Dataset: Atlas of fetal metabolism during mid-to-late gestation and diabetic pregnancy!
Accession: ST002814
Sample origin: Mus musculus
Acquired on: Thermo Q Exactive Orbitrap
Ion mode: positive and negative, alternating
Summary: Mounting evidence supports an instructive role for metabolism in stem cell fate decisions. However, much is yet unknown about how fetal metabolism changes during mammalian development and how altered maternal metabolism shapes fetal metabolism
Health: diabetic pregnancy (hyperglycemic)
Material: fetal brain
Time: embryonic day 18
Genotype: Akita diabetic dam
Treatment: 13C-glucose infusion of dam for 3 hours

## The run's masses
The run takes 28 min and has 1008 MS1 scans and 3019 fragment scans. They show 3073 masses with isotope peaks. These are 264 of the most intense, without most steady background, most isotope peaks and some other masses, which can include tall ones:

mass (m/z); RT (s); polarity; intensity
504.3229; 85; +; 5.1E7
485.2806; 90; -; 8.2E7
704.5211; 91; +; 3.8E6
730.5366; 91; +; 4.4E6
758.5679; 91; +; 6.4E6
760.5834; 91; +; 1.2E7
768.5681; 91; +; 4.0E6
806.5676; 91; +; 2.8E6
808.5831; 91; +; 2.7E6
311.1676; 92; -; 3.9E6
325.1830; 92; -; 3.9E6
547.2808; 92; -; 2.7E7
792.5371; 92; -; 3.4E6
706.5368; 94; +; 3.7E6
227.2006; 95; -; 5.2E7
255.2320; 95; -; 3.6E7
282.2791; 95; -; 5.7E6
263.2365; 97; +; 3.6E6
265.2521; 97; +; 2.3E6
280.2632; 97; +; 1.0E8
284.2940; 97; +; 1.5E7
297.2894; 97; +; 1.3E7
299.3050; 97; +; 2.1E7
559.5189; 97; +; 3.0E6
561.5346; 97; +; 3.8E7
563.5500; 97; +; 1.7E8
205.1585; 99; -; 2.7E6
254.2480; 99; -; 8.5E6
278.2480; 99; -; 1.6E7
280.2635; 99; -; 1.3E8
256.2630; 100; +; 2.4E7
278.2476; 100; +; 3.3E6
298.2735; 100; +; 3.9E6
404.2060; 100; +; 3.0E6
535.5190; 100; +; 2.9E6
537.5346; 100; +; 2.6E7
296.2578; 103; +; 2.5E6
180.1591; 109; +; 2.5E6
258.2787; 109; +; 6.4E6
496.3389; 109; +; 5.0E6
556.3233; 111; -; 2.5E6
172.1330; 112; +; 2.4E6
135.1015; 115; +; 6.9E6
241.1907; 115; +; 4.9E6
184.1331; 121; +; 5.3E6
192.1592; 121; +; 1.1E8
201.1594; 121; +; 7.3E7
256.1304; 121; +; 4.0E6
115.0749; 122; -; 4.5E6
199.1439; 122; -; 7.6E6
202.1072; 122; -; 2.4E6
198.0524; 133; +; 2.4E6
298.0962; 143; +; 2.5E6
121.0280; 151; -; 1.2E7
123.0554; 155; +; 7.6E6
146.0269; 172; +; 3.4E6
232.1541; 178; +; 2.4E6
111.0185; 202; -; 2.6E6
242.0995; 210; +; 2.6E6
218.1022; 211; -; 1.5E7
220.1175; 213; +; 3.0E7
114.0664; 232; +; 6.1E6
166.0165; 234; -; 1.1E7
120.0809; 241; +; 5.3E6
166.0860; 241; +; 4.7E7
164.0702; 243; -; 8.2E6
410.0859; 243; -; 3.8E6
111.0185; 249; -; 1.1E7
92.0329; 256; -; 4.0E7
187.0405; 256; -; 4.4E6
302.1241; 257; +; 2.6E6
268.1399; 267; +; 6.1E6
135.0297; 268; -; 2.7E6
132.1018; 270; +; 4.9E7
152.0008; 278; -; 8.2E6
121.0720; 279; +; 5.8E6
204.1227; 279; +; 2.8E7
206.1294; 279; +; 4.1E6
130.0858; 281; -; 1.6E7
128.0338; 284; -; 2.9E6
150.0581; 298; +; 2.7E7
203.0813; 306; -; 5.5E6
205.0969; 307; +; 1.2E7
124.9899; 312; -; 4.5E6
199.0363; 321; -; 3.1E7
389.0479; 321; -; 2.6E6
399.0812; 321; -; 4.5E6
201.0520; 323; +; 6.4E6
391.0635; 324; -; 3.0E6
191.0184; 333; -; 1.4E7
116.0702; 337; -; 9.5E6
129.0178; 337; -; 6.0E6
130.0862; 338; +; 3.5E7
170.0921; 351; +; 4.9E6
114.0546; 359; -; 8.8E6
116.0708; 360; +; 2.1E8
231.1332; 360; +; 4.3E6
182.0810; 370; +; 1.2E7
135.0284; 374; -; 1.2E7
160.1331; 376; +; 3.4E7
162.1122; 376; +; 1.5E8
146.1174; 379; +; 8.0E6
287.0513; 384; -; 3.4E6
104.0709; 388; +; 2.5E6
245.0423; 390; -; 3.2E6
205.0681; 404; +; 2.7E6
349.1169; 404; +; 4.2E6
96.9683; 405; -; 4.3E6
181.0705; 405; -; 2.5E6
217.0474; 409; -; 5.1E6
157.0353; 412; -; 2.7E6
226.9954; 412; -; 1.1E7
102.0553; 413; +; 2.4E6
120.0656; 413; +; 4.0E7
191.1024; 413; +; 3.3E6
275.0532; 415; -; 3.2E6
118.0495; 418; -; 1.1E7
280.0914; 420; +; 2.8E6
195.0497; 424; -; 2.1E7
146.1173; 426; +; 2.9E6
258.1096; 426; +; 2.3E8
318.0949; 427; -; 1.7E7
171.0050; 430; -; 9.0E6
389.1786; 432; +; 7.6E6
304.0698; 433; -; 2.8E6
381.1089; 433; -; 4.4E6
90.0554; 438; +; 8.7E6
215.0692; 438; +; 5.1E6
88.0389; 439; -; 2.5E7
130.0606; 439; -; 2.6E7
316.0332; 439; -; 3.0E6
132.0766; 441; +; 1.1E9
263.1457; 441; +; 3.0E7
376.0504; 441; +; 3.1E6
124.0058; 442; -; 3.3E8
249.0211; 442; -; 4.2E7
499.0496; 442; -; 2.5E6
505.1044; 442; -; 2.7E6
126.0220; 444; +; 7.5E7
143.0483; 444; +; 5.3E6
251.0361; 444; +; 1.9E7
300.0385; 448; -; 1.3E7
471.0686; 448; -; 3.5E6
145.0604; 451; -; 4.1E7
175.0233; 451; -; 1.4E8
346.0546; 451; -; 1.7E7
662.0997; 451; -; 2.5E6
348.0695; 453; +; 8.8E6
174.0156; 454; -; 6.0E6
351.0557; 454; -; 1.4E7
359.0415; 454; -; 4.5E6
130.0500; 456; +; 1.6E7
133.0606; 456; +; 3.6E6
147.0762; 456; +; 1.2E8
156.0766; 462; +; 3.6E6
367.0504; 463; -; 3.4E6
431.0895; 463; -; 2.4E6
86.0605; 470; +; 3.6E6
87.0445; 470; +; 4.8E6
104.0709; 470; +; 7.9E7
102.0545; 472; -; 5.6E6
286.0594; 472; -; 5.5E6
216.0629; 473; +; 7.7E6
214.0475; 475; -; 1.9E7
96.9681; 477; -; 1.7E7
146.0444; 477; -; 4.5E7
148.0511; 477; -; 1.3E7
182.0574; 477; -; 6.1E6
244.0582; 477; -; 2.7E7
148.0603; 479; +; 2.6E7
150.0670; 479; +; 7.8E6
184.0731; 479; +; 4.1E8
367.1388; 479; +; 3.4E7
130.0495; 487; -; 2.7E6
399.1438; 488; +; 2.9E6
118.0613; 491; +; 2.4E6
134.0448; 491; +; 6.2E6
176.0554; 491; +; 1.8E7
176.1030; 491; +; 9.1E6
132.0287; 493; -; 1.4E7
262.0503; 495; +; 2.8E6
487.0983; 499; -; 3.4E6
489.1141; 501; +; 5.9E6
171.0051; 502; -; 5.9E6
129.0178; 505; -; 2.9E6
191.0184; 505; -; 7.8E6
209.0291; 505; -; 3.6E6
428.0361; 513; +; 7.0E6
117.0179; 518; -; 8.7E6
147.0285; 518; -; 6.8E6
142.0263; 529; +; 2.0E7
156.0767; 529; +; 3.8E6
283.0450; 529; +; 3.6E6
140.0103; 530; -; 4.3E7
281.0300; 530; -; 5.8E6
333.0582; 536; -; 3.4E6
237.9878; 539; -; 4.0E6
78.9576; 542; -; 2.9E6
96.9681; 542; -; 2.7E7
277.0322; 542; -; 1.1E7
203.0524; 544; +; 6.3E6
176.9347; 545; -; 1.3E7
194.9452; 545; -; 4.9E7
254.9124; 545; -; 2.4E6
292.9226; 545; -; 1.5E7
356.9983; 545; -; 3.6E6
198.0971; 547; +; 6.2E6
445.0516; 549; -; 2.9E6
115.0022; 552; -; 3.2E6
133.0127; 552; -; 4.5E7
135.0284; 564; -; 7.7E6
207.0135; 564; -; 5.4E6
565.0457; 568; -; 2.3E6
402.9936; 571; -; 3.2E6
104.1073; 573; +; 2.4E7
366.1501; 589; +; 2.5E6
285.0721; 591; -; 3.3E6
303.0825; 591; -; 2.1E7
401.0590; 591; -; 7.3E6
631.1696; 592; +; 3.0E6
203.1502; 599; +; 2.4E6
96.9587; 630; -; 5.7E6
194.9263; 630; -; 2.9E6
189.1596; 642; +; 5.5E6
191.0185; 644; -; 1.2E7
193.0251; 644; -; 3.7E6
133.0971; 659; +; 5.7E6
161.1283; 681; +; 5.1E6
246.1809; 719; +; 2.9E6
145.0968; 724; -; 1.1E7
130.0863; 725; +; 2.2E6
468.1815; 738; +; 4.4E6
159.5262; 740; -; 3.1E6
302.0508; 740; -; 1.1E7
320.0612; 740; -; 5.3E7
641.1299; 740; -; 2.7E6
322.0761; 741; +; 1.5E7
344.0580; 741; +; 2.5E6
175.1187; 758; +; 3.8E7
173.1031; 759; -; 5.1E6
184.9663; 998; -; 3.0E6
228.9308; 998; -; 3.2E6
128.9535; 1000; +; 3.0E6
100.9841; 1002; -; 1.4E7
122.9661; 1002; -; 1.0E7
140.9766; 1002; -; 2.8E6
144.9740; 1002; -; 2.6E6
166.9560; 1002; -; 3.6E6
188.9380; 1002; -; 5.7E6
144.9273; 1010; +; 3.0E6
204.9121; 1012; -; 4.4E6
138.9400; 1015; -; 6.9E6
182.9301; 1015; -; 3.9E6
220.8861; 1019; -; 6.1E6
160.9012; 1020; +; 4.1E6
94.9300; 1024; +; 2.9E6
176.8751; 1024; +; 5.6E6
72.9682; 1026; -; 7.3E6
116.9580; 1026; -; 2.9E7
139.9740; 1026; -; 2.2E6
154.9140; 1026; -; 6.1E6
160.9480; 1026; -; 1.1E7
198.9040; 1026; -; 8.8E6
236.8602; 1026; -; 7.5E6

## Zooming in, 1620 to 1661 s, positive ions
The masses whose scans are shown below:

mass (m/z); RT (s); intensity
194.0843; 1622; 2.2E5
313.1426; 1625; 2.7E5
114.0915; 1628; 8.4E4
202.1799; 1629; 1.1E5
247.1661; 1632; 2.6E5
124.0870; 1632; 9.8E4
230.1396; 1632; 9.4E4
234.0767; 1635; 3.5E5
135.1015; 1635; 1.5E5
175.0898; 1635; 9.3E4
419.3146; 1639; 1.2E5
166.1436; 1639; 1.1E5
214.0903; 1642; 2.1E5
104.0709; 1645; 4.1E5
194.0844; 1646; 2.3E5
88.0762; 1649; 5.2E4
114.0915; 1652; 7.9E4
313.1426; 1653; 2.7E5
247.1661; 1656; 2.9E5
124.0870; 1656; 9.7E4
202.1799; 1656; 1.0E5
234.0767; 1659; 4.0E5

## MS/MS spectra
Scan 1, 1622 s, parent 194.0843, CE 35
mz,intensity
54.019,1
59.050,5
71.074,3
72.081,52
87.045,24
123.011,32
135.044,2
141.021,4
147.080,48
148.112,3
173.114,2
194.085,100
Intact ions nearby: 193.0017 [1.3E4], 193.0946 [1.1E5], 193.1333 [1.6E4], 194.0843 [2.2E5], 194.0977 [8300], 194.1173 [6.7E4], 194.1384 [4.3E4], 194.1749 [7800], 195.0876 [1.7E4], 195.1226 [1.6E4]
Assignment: Likely formula C7H17NO4S ([M+H-H2O]+, ion C7H16NO3S+). A better scan would help confirm this.
Chance of each structure for C7H17NO4S [M+H-H2O]+: 3-[2-hydroxypropyl(methyl)amino]propane-1-sulfonic acid, CC(O)CN(C)CCCS(=O)(=O)O: 32%; something else: 68%
Fragment ions: 59.050 C3H7O+; 72.081 C4H10N+; 87.045 C4H7O2+; 123.011 C3H7O3S+ loss of C4H9N; 194.085 precursor

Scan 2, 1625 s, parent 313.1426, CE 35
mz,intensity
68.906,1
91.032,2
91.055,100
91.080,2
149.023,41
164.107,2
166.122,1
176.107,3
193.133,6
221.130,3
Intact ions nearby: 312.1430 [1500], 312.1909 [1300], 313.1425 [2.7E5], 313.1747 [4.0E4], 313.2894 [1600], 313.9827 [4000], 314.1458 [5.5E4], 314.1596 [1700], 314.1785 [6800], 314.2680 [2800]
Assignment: [M+H]+ of C19H20O4; probably Benzyl butyl phthalate, CCCCOC(=O)c1ccccc1C(=O)OCc1ccccc1 or a near isomer.
Fragment ions: 91.055 C7H7+; 149.023 C8H5O3+

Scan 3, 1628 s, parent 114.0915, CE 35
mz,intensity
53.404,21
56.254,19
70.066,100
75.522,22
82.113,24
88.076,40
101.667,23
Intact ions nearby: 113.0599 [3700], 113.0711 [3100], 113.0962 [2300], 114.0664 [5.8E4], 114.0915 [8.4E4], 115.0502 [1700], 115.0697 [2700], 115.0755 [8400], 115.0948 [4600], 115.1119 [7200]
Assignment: Likely formula C6H11NO ([M+H]+, ion C6H12NO+).
Chance of each structure for C6H11NO [M+H]+: 2,4,5-trimethyl-2,5-dihydro-1,3-oxazole, CC1=NC(C)OC1C: 14%; something else: 86%
Fragment ions: 70.066 C4H8N+ loss of C2H4O; 88.076 C4H10NO+ loss of C2H2

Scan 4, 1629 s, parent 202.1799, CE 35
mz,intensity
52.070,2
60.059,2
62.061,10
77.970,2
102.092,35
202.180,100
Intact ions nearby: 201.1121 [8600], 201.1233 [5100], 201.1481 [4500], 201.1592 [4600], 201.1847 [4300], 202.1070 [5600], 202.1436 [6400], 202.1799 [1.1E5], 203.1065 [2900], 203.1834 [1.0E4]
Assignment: Likely 4-Hydroxy-1-(2-hydroxyethyl)-2,2,6,6-tetramethylpiperidine, CC1(C)CC(O)CC(C)(C)N1CCO (C11H23NO2, [M+H]+).
Chance of each structure for C11H23NO2 [M+H]+: 4-Hydroxy-1-(2-hydroxyethyl)-2,2,6,6-tetramethylpiperidine, CC1(C)CC(O)CC(C)(C)N1CCO: 77%; something else: 23%
Fragment ions: 62.061 C2H8NO+; 102.092 C5H12NO+; 202.180 precursor

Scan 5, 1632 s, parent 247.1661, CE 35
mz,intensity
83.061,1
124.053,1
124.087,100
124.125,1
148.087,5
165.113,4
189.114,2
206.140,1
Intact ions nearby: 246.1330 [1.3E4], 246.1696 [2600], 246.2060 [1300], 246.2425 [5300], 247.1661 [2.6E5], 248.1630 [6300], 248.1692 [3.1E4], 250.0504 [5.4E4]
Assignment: Tentative composition C12H19N6+.
Fragment ions: 124.087 C6H10N3+; 148.087 C8H10N3+ loss of C4H9N3; 165.113 C8H13N4+ loss of C4H6N2

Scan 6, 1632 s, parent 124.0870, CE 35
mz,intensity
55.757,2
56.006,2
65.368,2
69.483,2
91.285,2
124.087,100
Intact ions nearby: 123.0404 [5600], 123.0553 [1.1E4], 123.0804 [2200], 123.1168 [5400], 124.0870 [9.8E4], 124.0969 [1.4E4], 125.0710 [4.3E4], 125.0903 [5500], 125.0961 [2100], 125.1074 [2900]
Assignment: Composition C6H10N3+; not identified further. A better scan would help confirm this.

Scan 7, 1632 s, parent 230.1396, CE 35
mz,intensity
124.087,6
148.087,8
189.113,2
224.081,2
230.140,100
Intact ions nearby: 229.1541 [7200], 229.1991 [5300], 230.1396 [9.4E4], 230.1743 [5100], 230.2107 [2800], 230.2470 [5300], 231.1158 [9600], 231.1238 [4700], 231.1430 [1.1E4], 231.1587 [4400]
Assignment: Tentative composition C12H16N5+.
Fragment ions: 124.087 C6H10N3+; 148.087 C8H10N3+ loss of C4H6N2; 189.113 C10H13N4+ loss of C2H3N; 230.140 precursor

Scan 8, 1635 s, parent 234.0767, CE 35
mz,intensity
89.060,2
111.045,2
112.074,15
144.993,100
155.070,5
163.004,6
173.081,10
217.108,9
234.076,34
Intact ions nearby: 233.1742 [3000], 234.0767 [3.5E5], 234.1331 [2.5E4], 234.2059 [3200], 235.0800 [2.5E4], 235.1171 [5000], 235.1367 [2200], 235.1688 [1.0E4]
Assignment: [M+Na]+ of C7H17NO4S; best candidate, uncertain: C[N+](C)(CCO)CCCS(=O)(=O)[O-].
Chance of each structure for C7H17NO4S [M+Na]+: C[N+](C)(CCO)CCCS(=O)(=O)[O-]: 59%; something else: 41%
Fragment ions: 112.074 C4H11NNaO+; 144.993 C3H6NaO3S+ loss of C4H11NO; 163.004 C3H8NaO4S+ loss of C4H9N; 234.076 precursor

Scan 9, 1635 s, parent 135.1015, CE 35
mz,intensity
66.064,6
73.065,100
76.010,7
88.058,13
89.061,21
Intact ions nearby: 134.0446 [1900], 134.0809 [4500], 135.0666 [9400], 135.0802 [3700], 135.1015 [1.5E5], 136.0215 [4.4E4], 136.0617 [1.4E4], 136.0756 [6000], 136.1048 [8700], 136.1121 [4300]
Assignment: [M+H]+ of C6H14O3; a weak lead is 2-(2-Ethoxyethoxy)ethanol, CCOCCOCCO or something close to it.
Chance of each structure for C6H14O3 [M+H]+: 2-(2-Ethoxyethoxy)ethanol, CCOCCOCCO: 47%; something else: 53%
Fragment ions: 73.065 C4H9O+ loss of C2H6O2; 89.061 C4H9O2+ loss of C2H6O

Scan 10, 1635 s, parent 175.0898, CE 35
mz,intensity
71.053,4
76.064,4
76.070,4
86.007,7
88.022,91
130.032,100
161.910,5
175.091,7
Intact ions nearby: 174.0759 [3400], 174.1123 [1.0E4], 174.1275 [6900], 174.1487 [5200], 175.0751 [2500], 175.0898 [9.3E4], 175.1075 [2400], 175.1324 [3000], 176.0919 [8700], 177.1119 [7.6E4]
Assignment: [M+H]+ of C7H14N2OS; best candidate, uncertain: N,N-dimethylmorpholine-4-carbothioamide, CN(C)C(=S)N1CCOCC1.
Chance of each structure for C7H14N2OS [M+H]+: N,N-dimethylmorpholine-4-carbothioamide, CN(C)C(=S)N1CCOCC1: 59%; something else: 41%
Fragment ions: 86.007 C3H4NS+ loss of C4H11NO; 88.022 C3H6NS+ loss of C4H9NO; 130.032 C5H8NOS+ loss of C2H7N; 175.091 precursor

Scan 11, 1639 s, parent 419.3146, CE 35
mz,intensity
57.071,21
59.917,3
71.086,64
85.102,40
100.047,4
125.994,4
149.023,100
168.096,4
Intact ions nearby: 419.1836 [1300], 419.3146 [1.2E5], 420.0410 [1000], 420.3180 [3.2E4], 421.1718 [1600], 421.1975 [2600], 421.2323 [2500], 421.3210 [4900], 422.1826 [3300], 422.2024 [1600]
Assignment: Ranked ion formulas (unconfirmed): C26H43O4+, score 0.85. Assuming C26H43O4+: fragments: 149.023 C8H5O3+, 85.102 C6H13+, 71.086 C5H11+, 57.071 C4H9+. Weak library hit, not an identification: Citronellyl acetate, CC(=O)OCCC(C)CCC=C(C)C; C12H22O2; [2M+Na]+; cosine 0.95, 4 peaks.

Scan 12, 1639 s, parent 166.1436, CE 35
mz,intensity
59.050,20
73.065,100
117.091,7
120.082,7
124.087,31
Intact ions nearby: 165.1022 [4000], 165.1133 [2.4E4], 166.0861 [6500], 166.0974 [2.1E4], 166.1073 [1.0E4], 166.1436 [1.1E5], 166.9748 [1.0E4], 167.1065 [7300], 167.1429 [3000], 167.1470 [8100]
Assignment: Likely formula C7H16O3 ([M+NH4]+, ion C7H20NO3+).
Fragment ions: 59.050 C3H7O+; 73.065 C4H9O+; 117.091 C6H13O2+

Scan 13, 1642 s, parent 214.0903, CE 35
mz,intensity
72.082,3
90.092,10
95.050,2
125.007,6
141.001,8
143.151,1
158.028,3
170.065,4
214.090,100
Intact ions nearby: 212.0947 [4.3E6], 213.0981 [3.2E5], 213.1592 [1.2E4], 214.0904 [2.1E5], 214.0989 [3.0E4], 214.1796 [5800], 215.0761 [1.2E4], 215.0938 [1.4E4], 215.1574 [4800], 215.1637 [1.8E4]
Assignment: Tentative composition C7H18NO4S+. What was isolated is the M+2 isotope of that ion.

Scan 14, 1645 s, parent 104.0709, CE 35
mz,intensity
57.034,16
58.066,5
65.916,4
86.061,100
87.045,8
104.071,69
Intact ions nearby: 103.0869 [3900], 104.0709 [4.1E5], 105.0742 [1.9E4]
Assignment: [M+H]+ of C4H9NO2; best candidate, uncertain: 3-aminoisobutanoic acid, CC(CN)C(=O)O.
Chance of each structure for C4H9NO2 [M+H]+: 3-aminoisobutanoic acid, CC(CN)C(=O)O: 62%; something else: 38%
Fragment ions: 57.034 C3H5O+ loss of CH5NO; 58.066 C3H8N+ loss of CH2O2; 86.061 C4H8NO+ loss of H2O; 87.045 C4H7O2+ loss of NH3; 104.071 precursor

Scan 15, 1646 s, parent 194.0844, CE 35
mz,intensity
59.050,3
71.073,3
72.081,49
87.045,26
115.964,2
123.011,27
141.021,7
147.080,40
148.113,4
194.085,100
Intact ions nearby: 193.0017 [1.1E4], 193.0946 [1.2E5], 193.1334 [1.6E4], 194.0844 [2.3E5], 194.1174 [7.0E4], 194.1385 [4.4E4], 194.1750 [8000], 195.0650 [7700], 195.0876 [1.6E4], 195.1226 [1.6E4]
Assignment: Likely formula C7H17NO4S ([M+H-H2O]+, ion C7H16NO3S+). A better scan would help confirm this.
Chance of each structure for C7H17NO4S [M+H-H2O]+: 3-[2-hydroxypropyl(methyl)amino]propane-1-sulfonic acid, CC(O)CN(C)CCCS(=O)(=O)O: 32%; something else: 68%
Fragment ions: 59.050 C3H7O+; 72.081 C4H10N+; 87.045 C4H7O2+; 123.011 C3H7O3S+ loss of C4H9N; 194.085 precursor

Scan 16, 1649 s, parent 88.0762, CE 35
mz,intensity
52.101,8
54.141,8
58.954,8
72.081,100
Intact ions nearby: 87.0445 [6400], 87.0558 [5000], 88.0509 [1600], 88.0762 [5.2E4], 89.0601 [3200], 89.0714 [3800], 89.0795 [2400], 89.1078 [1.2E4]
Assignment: Composition C4H10NO+; not identified further. A better scan would help confirm this.

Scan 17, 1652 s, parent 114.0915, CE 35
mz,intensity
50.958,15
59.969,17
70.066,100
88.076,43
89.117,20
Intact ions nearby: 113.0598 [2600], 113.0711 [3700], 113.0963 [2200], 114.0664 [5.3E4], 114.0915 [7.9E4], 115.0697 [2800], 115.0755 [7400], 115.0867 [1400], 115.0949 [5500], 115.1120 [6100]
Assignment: Tentative composition C6H12NO+.
Fragment ions: 70.066 C4H8N+ loss of C2H4O; 88.076 C4H10NO+ loss of C2H2

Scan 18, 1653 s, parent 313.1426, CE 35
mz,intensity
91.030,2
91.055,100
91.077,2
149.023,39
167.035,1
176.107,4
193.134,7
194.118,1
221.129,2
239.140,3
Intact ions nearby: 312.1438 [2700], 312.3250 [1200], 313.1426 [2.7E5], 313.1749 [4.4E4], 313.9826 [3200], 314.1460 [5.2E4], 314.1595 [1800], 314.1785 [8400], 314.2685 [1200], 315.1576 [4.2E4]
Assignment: [M+H]+ of C19H20O4; probably Benzyl butyl phthalate, CCCCOC(=O)c1ccccc1C(=O)OCc1ccccc1 or a near isomer.
Fragment ions: 91.055 C7H7+; 149.023 C8H5O3+

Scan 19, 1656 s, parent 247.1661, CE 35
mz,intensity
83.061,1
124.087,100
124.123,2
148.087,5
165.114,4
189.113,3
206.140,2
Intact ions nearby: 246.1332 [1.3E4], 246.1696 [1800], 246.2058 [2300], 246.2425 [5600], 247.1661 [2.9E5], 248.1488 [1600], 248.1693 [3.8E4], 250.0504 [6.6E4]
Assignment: Tentative composition C12H19N6+.
Fragment ions: 124.087 C6H10N3+; 148.087 C8H10N3+ loss of C4H9N3; 165.114 C8H13N4+ loss of C4H6N2

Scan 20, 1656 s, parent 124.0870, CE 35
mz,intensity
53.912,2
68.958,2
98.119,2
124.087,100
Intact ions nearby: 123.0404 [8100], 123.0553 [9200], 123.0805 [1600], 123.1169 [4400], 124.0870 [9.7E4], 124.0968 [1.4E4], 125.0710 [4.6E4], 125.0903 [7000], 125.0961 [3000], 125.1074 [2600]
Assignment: Composition C6H10N3+; not identified further. A better scan would help confirm this.

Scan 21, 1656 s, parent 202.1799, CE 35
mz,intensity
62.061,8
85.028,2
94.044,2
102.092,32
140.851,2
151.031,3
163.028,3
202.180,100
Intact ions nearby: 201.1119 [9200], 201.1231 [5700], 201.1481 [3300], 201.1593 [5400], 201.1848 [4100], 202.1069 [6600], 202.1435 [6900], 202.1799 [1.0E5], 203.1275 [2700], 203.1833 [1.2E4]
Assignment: Likely 4-Hydroxy-1-(2-hydroxyethyl)-2,2,6,6-tetramethylpiperidine, CC1(C)CC(O)CC(C)(C)N1CCO (C11H23NO2, [M+H]+).
Chance of each structure for C11H23NO2 [M+H]+: 4-Hydroxy-1-(2-hydroxyethyl)-2,2,6,6-tetramethylpiperidine, CC1(C)CC(O)CC(C)(C)N1CCO: 73%; something else: 27%
Fragment ions: 62.061 C2H8NO+; 85.028 C4H5O2+; 102.092 C5H12NO+; 202.180 precursor

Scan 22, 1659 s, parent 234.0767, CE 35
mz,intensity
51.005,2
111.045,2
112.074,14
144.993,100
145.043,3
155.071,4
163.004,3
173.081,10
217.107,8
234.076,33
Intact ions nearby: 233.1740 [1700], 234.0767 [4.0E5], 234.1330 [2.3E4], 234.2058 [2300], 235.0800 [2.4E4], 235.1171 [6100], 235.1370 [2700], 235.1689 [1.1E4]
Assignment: [M+Na]+ of C7H17NO4S; best candidate, uncertain: C[N+](C)(CCO)CCCS(=O)(=O)[O-].
Chance of each structure for C7H17NO4S [M+Na]+: C[N+](C)(CCO)CCCS(=O)(=O)[O-]: 59%; something else: 41%
Fragment ions: 112.074 C4H11NNaO+; 144.993 C3H6NaO3S+ loss of C4H11NO; 234.076 precursor

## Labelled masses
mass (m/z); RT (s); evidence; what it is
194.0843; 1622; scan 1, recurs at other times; probably C7H17NO4S [M+H-H2O]+ (perhaps background, or a peak's tail)
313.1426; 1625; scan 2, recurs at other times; likely Benzyl butyl phthalate or an isomer, C19H20O4 [M+H]+, usually a lab contaminant (perhaps background, or a peak's tail)
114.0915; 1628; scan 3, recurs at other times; probably C6H11NO [M+H]+ (perhaps background, or a peak's tail)
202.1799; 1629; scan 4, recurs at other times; likely 4-Hydroxy-1-(2-hydroxyethyl)-2,2,6,6-tetramethylpiperidine, C11H23NO2 [M+H]+, usually a lab contaminant (perhaps background, or a peak's tail)
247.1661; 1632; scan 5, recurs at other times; tentatively C12H19N6+ (perhaps background, or a peak's tail)
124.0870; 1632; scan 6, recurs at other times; probably C6H10N3+ (perhaps background, or a peak's tail)
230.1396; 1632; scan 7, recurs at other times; tentatively C12H16N5+ (perhaps background, or a peak's tail)
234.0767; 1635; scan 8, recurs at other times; tentatively C[N+](C)(CCO)CCCS(=O)(=O)[O-], C7H17NO4S [M+Na]+, usually a lab contaminant (perhaps background, or a peak's tail)
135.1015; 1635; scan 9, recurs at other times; tentatively 2-(2-Ethoxyethoxy)ethanol or an isomer, C6H14O3 [M+H]+, usually a lab contaminant (perhaps background, or a peak's tail)
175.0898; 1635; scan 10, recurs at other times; tentatively N,N-dimethylmorpholine-4-carbothioamide, C7H14N2OS [M+H]+ (perhaps background, or a peak's tail)
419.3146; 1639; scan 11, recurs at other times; not assigned (perhaps background, or a peak's tail)
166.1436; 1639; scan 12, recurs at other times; probably C7H16O3 [M+NH4]+ (perhaps background, or a peak's tail)
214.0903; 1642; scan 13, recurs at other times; perhaps an isotope peak of C7H18NO4S+ (perhaps background, or a peak's tail)
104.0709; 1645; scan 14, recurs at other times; tentatively 3-aminoisobutanoic acid, C4H9NO2 [M+H]+ (perhaps background, or a peak's tail)
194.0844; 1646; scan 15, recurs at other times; probably C7H17NO4S [M+H-H2O]+ (perhaps background, or a peak's tail)
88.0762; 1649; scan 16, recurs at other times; probably C4H10NO+ (perhaps background, or a peak's tail)
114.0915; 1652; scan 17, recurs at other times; tentatively C6H12NO+ (perhaps background, or a peak's tail)
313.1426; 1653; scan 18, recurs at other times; likely Benzyl butyl phthalate or an isomer, C19H20O4 [M+H]+, usually a lab contaminant (perhaps background, or a peak's tail)
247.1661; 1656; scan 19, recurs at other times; tentatively C12H19N6+ (perhaps background, or a peak's tail)
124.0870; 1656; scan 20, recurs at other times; probably C6H10N3+ (perhaps background, or a peak's tail)
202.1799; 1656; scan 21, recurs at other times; likely 4-Hydroxy-1-(2-hydroxyethyl)-2,2,6,6-tetramethylpiperidine, C11H23NO2 [M+H]+, usually a lab contaminant (perhaps background, or a peak's tail)
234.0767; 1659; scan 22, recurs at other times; tentatively C[N+](C)(CCO)CCCS(=O)(=O)[O-], C7H17NO4S [M+Na]+, usually a lab contaminant (perhaps background, or a peak's tail)